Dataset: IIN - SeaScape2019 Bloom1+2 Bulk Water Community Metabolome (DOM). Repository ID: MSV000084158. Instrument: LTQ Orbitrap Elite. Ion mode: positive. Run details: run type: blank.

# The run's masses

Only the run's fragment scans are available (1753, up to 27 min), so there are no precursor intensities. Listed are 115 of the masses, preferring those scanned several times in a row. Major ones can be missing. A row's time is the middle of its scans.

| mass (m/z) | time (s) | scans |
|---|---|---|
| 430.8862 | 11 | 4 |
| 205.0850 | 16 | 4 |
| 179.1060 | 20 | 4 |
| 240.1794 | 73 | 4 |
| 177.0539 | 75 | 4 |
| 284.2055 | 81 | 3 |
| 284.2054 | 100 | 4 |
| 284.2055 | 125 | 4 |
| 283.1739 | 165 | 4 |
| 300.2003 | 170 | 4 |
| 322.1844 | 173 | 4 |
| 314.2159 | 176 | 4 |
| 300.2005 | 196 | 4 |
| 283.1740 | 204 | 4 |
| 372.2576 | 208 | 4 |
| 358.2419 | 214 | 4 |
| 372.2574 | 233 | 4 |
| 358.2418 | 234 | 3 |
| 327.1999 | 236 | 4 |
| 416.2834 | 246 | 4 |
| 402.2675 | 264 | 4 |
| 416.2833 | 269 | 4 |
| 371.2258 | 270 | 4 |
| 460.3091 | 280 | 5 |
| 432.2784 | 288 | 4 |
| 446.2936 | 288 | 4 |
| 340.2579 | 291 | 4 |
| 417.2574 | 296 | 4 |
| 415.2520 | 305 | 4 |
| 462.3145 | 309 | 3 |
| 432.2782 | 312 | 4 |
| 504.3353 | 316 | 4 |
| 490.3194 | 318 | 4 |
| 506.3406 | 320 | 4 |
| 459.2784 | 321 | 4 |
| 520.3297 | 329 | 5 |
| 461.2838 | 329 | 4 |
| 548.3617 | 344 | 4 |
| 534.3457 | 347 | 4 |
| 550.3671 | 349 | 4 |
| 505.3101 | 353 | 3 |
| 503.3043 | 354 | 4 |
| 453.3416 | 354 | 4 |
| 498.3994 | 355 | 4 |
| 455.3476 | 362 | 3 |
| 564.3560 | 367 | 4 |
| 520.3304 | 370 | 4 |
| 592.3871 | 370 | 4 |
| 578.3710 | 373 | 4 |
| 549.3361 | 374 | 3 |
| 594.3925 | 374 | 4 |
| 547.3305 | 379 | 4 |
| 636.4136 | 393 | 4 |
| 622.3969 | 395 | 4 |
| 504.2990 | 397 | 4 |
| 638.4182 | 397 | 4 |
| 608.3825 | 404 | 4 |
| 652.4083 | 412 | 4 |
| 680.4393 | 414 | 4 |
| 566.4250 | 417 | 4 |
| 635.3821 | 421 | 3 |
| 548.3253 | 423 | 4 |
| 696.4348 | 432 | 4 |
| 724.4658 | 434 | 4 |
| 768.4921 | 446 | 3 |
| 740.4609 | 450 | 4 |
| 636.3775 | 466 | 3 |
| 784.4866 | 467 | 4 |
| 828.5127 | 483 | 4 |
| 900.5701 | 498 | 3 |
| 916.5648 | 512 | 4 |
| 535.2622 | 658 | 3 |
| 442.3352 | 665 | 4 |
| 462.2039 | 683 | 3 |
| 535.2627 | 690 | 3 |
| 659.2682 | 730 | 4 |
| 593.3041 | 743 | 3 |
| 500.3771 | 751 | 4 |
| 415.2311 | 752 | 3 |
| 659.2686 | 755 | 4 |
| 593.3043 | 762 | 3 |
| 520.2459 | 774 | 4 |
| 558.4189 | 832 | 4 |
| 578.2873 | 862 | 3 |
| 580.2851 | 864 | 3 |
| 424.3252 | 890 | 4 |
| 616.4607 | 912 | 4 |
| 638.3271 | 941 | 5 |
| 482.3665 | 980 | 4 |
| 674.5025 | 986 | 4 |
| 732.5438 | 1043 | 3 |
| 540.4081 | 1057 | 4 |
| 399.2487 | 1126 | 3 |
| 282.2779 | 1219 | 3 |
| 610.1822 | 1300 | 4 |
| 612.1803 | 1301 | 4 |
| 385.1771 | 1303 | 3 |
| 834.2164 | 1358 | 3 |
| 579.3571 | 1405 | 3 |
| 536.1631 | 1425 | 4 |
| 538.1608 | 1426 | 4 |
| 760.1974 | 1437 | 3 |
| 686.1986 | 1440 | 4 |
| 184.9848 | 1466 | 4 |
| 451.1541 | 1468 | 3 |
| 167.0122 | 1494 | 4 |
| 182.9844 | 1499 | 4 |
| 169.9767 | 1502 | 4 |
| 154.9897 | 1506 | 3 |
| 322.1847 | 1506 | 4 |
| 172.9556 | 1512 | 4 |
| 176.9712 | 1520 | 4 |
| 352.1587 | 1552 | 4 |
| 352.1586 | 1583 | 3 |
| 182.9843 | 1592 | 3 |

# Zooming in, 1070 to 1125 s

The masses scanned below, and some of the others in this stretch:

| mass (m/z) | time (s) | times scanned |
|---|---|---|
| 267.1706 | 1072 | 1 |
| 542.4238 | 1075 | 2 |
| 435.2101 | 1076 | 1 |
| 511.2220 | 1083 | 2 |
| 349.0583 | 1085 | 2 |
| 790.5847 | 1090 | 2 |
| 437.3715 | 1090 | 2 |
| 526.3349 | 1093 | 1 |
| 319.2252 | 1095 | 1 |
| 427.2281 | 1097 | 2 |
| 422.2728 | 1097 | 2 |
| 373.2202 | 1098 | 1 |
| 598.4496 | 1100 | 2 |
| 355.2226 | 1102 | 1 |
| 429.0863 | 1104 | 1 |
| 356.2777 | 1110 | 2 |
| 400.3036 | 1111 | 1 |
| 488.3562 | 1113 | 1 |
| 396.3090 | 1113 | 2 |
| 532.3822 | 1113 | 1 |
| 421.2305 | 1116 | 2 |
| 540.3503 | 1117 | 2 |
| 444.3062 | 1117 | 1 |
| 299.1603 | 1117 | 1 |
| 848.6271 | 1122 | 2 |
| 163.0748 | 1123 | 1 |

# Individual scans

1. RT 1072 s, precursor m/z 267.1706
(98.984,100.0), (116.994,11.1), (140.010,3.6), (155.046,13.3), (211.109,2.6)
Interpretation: [M+H]+ of C12H27O4P, probably Tributyl phosphate, CCCCOP(=O)(OCCCC)OCCCC. Estimated probability 0.89.
Chance of each structure for C12H27O4P [M+H]+:
  Tributyl phosphate, CCCCOP(=O)(OCCCC)OCCCC: 0.89
  other: 0.11

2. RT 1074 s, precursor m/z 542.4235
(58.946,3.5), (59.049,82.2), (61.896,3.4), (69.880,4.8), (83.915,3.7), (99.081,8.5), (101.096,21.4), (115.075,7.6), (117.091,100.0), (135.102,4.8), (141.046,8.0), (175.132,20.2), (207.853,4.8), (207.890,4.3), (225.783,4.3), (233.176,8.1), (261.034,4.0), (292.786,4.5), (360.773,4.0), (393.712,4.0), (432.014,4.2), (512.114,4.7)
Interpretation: Peaks explained: 117.091 C6H13O2+, 59.049 C3H7O+. Ion C27H60NO9+, likely [M+NH4]+ of C27H56O9; structure open. Estimated probability 0.95. Class: Organooxygen compounds.
Chance of each structure for C27H56O9 [M+NH4]+:
  CCCOC(C)COC(C)COC(C)COC(C)COC(C)COC(C)COC(C)COC(C)CO: 0.21
  CC(O)COC(C)COC(C)COC(C)COC(C)COC(C)COC(C)COC(C)COC(C)C (in silico): 0.15
  other: 0.64

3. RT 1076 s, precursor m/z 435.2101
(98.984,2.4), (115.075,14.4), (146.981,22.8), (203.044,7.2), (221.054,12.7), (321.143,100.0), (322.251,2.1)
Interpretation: Assigned product ions: 321.143 C12H27NaO6P+, 146.981 C2H5NaO4P+, 115.075 C6H11O2+. Ion C18H37NaO8P+, likely [M+Na]+ of C18H37O8P; structure open. Estimated probability 0.98.
Chance of each structure for C18H37O8P [M+Na]+:
  bis(2-butoxyethyl) 2-(4-oxobutoxy)ethyl phosphate, CCCCOCCOP(=O)(OCCOCCCC)OCCOCCCC=O: 0.11
  CCCCOCCOP(=O)(OCCOCCCC)OCCOC(=O)CCC (in silico): 0.08
  CCCCOCCOP(=O)(OCCOCCCC)OCCOC(=O)C(C)C (in silico): 0.03
  other: 0.78

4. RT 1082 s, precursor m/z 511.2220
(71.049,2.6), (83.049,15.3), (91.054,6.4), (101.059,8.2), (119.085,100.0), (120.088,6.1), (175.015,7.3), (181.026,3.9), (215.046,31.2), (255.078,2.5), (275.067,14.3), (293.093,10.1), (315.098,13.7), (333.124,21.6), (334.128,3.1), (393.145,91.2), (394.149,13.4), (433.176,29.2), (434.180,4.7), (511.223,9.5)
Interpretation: Fragments: 393.145 C20H26O6P+, 215.046 C9H12O4P+, 119.085 C9H11+. Best ion formula, uncertain: C29H36O6P+. Estimated probability 0.78.
Chance of each structure for C29H35O6P [M+H]+:
  CC(C)(c1ccccc1)c1ccc(OP2(=O)OCC(CO)(CO)CO2)c(C(C)(C)c2ccccc2)c1 (in silico): 0.10
  other: 0.90

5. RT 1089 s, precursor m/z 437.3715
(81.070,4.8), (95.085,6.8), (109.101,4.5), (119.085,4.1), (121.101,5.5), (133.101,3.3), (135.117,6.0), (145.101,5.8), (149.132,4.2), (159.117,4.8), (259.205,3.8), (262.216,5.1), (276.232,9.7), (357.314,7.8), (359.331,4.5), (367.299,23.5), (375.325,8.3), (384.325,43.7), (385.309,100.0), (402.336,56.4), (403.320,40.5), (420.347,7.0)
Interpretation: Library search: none. Formula candidates: C26H49N2O3+, score 0.94. The first would be C26H48N2O3 as [M+H]+. If C26H49N2O3+: fragments: 420.347 C26H46NO3+, 402.336 C26H44NO2+, 384.325 C26H42NO+, 375.325 C25H43O2+, 357.314 C25H41O+, 276.232 C18H30NO+. Mass differences fit H2O + NH3 to 402.336.

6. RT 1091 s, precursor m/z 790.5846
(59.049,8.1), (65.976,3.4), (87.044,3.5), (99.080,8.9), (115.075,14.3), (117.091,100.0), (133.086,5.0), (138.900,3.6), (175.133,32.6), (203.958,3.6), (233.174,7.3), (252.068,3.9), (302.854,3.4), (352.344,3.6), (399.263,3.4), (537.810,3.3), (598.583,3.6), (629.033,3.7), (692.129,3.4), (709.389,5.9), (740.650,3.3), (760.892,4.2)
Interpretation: Assigned product ions: 175.133 C9H19O3+, 117.091 C6H13O2+. [M+NH4]+ of C39H80O14, probably CC(O)COC(C)COC(C)COC(C)COC(C)COC(C)COC(C)COC(C)COC(C)COC(C)COC(C)COC(C)COC(C)CO. Estimated probability 0.74. Class: Organooxygen compounds.
Chance of each structure for C39H80O14 [M+NH4]+:
  CC(O)COC(C)COC(C)COC(C)COC(C)COC(C)COC(C)COC(C)COC(C)COC(C)COC(C)COC(C)COC(C)CO: 0.74
  other: 0.26

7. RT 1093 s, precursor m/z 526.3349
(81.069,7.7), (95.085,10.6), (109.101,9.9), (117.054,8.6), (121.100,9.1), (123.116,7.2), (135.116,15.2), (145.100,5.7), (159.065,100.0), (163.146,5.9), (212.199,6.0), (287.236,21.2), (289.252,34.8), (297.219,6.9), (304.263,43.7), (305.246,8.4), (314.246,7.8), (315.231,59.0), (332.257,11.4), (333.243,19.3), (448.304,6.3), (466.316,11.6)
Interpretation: Peaks explained: 315.231 C21H31O2+, 304.263 C20H34NO+, 159.065 C7H11O4+. Best ion formula, uncertain: C28H48NO8+. Estimated probability 0.83.

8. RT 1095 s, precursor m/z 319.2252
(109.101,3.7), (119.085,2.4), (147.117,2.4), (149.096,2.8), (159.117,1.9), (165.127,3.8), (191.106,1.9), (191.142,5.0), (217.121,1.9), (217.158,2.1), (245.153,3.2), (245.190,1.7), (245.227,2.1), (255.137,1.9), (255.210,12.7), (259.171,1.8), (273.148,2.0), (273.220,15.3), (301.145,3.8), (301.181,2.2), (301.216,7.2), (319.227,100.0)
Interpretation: Assigned ions: 301.216 C20H29O2+, 273.220 C19H29O+, 255.210 C19H27+, 191.142 C13H19O+, 165.127 C11H17O+, 109.101 C8H13+. Composition C20H31O3+; not identified further. Estimated probability 1.00.

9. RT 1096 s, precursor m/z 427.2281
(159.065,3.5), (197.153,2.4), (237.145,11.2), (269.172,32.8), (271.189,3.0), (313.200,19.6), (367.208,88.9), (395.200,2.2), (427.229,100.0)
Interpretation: Ion C20H36NaO8+, likely [M+Na]+ of C20H36O8; structure open. Estimated probability 0.99.

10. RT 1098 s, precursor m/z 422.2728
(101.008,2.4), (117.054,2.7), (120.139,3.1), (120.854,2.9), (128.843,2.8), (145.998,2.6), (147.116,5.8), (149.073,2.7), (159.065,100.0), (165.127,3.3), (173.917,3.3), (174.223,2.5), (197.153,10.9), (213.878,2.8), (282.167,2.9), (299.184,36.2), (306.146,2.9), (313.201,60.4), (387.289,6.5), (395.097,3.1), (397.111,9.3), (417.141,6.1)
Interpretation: Elutes with scan 9, and together they fit one molecule, C20H36O8, as [M+Na]+ there and [M+NH4]+ here. That would make the ion C20H40NO8+.

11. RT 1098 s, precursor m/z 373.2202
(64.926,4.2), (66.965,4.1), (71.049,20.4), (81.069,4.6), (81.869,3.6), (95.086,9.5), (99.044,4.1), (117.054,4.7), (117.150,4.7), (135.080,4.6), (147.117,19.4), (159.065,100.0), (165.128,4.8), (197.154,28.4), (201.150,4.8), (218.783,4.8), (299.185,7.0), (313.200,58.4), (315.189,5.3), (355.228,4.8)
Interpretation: Fragment formulas: 313.200 C17H29O5+, 197.154 C12H21O2+, 159.065 C7H11O4+, 71.049 C4H7O+. Ion C19H33O7+, likely [M+H]+ of C19H32O7; structure open. Estimated probability 0.89.

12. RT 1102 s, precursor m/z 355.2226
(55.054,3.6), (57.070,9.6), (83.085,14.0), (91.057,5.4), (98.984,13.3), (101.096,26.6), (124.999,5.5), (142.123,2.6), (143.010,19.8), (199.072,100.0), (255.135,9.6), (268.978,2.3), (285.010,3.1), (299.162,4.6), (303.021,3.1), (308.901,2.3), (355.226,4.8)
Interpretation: Peaks explained: 199.072 C6H16O5P+, 143.010 C2H8O5P+, 101.096 C6H13O+, 83.085 C6H11+. Ion C16H36O6P+, likely [M+H]+ of C16H35O6P; structure open. Estimated probability 0.98.
Chance of each structure for C16H35O6P [M+H]+:
  CCCCOCCOP(=O)(OCCCC)OCCOCCCC (in silico): 0.22
  other: 0.78

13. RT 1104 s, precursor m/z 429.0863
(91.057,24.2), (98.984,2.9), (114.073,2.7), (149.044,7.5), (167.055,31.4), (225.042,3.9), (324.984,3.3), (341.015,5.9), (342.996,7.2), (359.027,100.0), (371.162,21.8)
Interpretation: Likely siloxane background ion. Estimated probability 0.95.

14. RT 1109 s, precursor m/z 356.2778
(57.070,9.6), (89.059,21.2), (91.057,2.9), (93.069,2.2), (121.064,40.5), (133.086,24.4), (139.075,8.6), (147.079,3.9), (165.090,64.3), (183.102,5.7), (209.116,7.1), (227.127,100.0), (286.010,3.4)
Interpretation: Fragment formulas: 227.127 C12H19O4+, 183.102 C10H15O3+, 165.090 C10H13O2+, 139.075 C8H11O2+, 121.064 C8H9O+, 57.070 C4H9+. Composition C20H38NO4+; not identified further. Estimated probability 1.00. Class: Benzene and substituted derivatives.

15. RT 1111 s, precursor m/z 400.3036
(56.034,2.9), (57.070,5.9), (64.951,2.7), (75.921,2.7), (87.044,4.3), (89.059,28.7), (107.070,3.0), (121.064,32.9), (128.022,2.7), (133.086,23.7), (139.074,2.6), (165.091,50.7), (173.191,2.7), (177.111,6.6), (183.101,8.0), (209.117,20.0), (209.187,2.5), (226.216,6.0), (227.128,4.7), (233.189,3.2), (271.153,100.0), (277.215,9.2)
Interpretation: [M+NH4]+ of C22H38O5, probably Triton X-45(n=4), CC(C)(C)CC(C)(C)c1ccc(OCCOCCOCCOCCO)cc1. Estimated probability 0.78.
Chance of each structure for C22H38O5 [M+NH4]+:
  Triton X-45(n=4), CC(C)(C)CC(C)(C)c1ccc(OCCOCCOCCOCCO)cc1: 0.78
  other: 0.22

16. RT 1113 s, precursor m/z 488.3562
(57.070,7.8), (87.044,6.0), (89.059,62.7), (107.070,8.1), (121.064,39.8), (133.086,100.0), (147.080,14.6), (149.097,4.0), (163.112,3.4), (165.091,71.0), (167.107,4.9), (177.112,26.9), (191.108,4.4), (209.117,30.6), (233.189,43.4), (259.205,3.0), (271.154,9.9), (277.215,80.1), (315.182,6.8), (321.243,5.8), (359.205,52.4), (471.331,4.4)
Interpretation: Assigned ions: 359.205 C18H31O7+, 233.189 C16H25O+, 165.091 C10H13O2+. [M+NH4]+ of C26H46O7, probably CC(C)(C)CC(C)(C)c1ccc(OCCOCCOCCOCCOCCOCCO)cc1. Estimated probability 0.72.
Chance of each structure for C26H46O7 [M+NH4]+:
  CC(C)(C)CC(C)(C)c1ccc(OCCOCCOCCOCCOCCOCCO)cc1: 0.72
  other: 0.28

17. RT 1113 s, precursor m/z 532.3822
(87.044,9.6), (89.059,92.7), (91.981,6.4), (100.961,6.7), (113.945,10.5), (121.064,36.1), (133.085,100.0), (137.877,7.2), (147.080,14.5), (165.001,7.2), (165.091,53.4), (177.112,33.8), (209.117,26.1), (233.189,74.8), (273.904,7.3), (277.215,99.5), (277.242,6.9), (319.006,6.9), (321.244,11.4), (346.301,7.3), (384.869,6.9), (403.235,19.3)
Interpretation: Fragments: 277.215 C18H29O2+, 233.189 C16H25O+, 209.117 C12H17O3+, 165.091 C10H13O2+, 147.080 C10H11O+, 121.064 C8H9O+. [M+NH4]+ of C28H50O8, probably CC(C)(C)CC(C)(C)c1ccc(OCCOCCOCCOCCOCCOCCOCCO)cc1. Estimated probability 0.73.
Chance of each structure for C28H50O8 [M+NH4]+:
  CC(C)(C)CC(C)(C)c1ccc(OCCOCCOCCOCCOCCOCCOCCO)cc1: 0.73
  other: 0.27

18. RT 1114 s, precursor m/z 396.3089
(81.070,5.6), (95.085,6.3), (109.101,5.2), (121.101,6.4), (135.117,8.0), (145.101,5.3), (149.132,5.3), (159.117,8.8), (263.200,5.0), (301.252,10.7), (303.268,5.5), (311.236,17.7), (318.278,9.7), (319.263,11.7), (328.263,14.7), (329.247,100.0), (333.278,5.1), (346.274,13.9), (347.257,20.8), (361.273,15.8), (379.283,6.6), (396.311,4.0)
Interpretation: Peaks explained: 347.257 C22H35O3+, 329.247 C22H33O2+. Composition C23H42NO4+; not identified further. Estimated probability 0.98.

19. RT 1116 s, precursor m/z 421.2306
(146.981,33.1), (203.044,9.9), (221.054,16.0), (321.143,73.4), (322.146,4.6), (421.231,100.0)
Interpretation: Peaks explained: 321.143 C12H27NaO6P+, 221.054 C6H15NaO5P+, 146.981 C2H5NaO4P+. Ion C18H39NaO7P+, likely [M+Na]+ of C18H39O7P; structure open. Estimated probability 1.00.
Chance of each structure for C18H39O7P [M+Na]+:
  Tri(butoxyethyl)phosphate, CCCCOCCOP(=O)(OCCOCCCC)OCCOCCCC: 0.17
  other: 0.83

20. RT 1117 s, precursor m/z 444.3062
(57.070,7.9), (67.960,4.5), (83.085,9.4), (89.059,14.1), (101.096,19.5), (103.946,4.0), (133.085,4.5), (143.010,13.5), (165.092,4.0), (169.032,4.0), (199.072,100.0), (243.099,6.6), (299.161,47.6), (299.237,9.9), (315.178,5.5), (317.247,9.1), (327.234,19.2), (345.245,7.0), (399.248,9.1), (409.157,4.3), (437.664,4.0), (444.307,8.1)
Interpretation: Ion C20H47NO7P+, likely [M+NH4]+ of C20H43O7P; structure open. A better scan would help confirm this. Estimated probability 0.78.

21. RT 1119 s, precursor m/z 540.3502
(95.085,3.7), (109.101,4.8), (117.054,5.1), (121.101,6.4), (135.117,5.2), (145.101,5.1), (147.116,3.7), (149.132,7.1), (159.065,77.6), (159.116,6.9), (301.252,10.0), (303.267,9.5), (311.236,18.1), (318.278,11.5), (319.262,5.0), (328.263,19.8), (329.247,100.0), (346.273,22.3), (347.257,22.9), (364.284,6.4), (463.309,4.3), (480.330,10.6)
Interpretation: Assigned ions: 329.247 C22H33O2+, 159.065 C7H11O4+. Best ion formula, uncertain: C29H50NO8+. Estimated probability 0.78.

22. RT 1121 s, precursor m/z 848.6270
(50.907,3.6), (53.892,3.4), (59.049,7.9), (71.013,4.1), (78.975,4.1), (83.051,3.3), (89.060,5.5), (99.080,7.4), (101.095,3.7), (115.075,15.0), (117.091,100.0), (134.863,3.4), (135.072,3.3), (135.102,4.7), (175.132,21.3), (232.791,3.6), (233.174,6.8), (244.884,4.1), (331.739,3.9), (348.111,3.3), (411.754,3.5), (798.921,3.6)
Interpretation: Fragment formulas: 175.132 C9H19O3+, 117.091 C6H13O2+. [M+NH4]+ of C42H86O15, probably CC(O)COC(C)COC(C)COC(C)COC(C)COC(C)COC(C)COC(C)COC(C)COC(C)COC(C)COC(C)COC(C)COC(C)CO. Estimated probability 0.74. Class: Organooxygen compounds.
Chance of each structure for C42H86O15 [M+NH4]+:
  CC(O)COC(C)COC(C)COC(C)COC(C)COC(C)COC(C)COC(C)COC(C)COC(C)COC(C)COC(C)COC(C)COC(C)CO: 0.74
  other: 0.26

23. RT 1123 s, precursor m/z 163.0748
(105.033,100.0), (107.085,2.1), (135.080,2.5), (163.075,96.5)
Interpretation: Composition C10H11O2+; not identified further. Estimated probability 1.00.

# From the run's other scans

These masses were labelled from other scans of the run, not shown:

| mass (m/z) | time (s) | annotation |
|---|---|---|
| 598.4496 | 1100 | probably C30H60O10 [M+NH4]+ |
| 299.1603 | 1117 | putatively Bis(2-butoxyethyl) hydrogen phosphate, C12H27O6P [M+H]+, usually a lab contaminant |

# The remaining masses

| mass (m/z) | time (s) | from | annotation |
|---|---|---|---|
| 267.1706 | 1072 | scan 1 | likely Tributyl phosphate, C12H27O4P [M+H]+, usually a lab contaminant |
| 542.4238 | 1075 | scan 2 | probably C27H56O9 [M+NH4]+ |
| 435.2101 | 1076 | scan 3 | probably C18H37O8P [M+Na]+ |
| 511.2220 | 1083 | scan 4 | tentatively C29H36O6P+ |
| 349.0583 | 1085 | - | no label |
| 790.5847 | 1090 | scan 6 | likely CC(O)COC(C)COC(C)COC(C)COC(C)COC(C)COC(C)COC(C)COC(C)COC(C)COC(C)COC(C)COC(C)CO, C39H80O14 [M+NH4]+, usually a lab contaminant |
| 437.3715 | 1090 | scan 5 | no label |
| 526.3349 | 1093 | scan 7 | tentatively C28H48NO8+ |
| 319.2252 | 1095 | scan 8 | C20H31O3+ |
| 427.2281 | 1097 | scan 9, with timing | probably [M+Na]+ of the molecule that gives 422.2728 (C20H36O8) |
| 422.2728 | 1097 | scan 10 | probably C20H36O8 [M+NH4]+ |
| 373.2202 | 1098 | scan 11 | probably C19H32O7 [M+H]+ |
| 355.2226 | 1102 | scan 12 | probably C16H35O6P [M+H]+ |
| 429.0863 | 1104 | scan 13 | probably a siloxane background ion |
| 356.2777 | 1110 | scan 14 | C20H38NO4+ |
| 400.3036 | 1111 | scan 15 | likely Triton X-45(n=4), C22H38O5 [M+NH4]+, usually a lab contaminant |
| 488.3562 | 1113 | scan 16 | likely CC(C)(C)CC(C)(C)c1ccc(OCCOCCOCCOCCOCCOCCO)cc1, C26H46O7 [M+NH4]+, usually a lab contaminant |
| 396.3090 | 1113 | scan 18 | C23H42NO4+ |
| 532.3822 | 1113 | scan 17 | likely CC(C)(C)CC(C)(C)c1ccc(OCCOCCOCCOCCOCCOCCOCCO)cc1, C28H50O8 [M+NH4]+, usually a lab contaminant |
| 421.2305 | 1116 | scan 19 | probably C18H39O7P [M+Na]+ |
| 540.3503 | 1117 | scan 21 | tentatively C29H50NO8+ |
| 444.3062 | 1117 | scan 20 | probably C20H43O7P [M+NH4]+ |
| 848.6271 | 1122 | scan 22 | likely CC(O)COC(C)COC(C)COC(C)COC(C)COC(C)COC(C)COC(C)COC(C)COC(C)COC(C)COC(C)COC(C)COC(C)CO, C42H86O15 [M+NH4]+, usually a lab contaminant |
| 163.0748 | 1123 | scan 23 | C10H11O2+ |

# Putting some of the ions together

- At 1097 s, 2 masses probably come from one molecule, C20H36O8: 422.2728 [M+NH4]+ and 427.2281 [M+Na]+.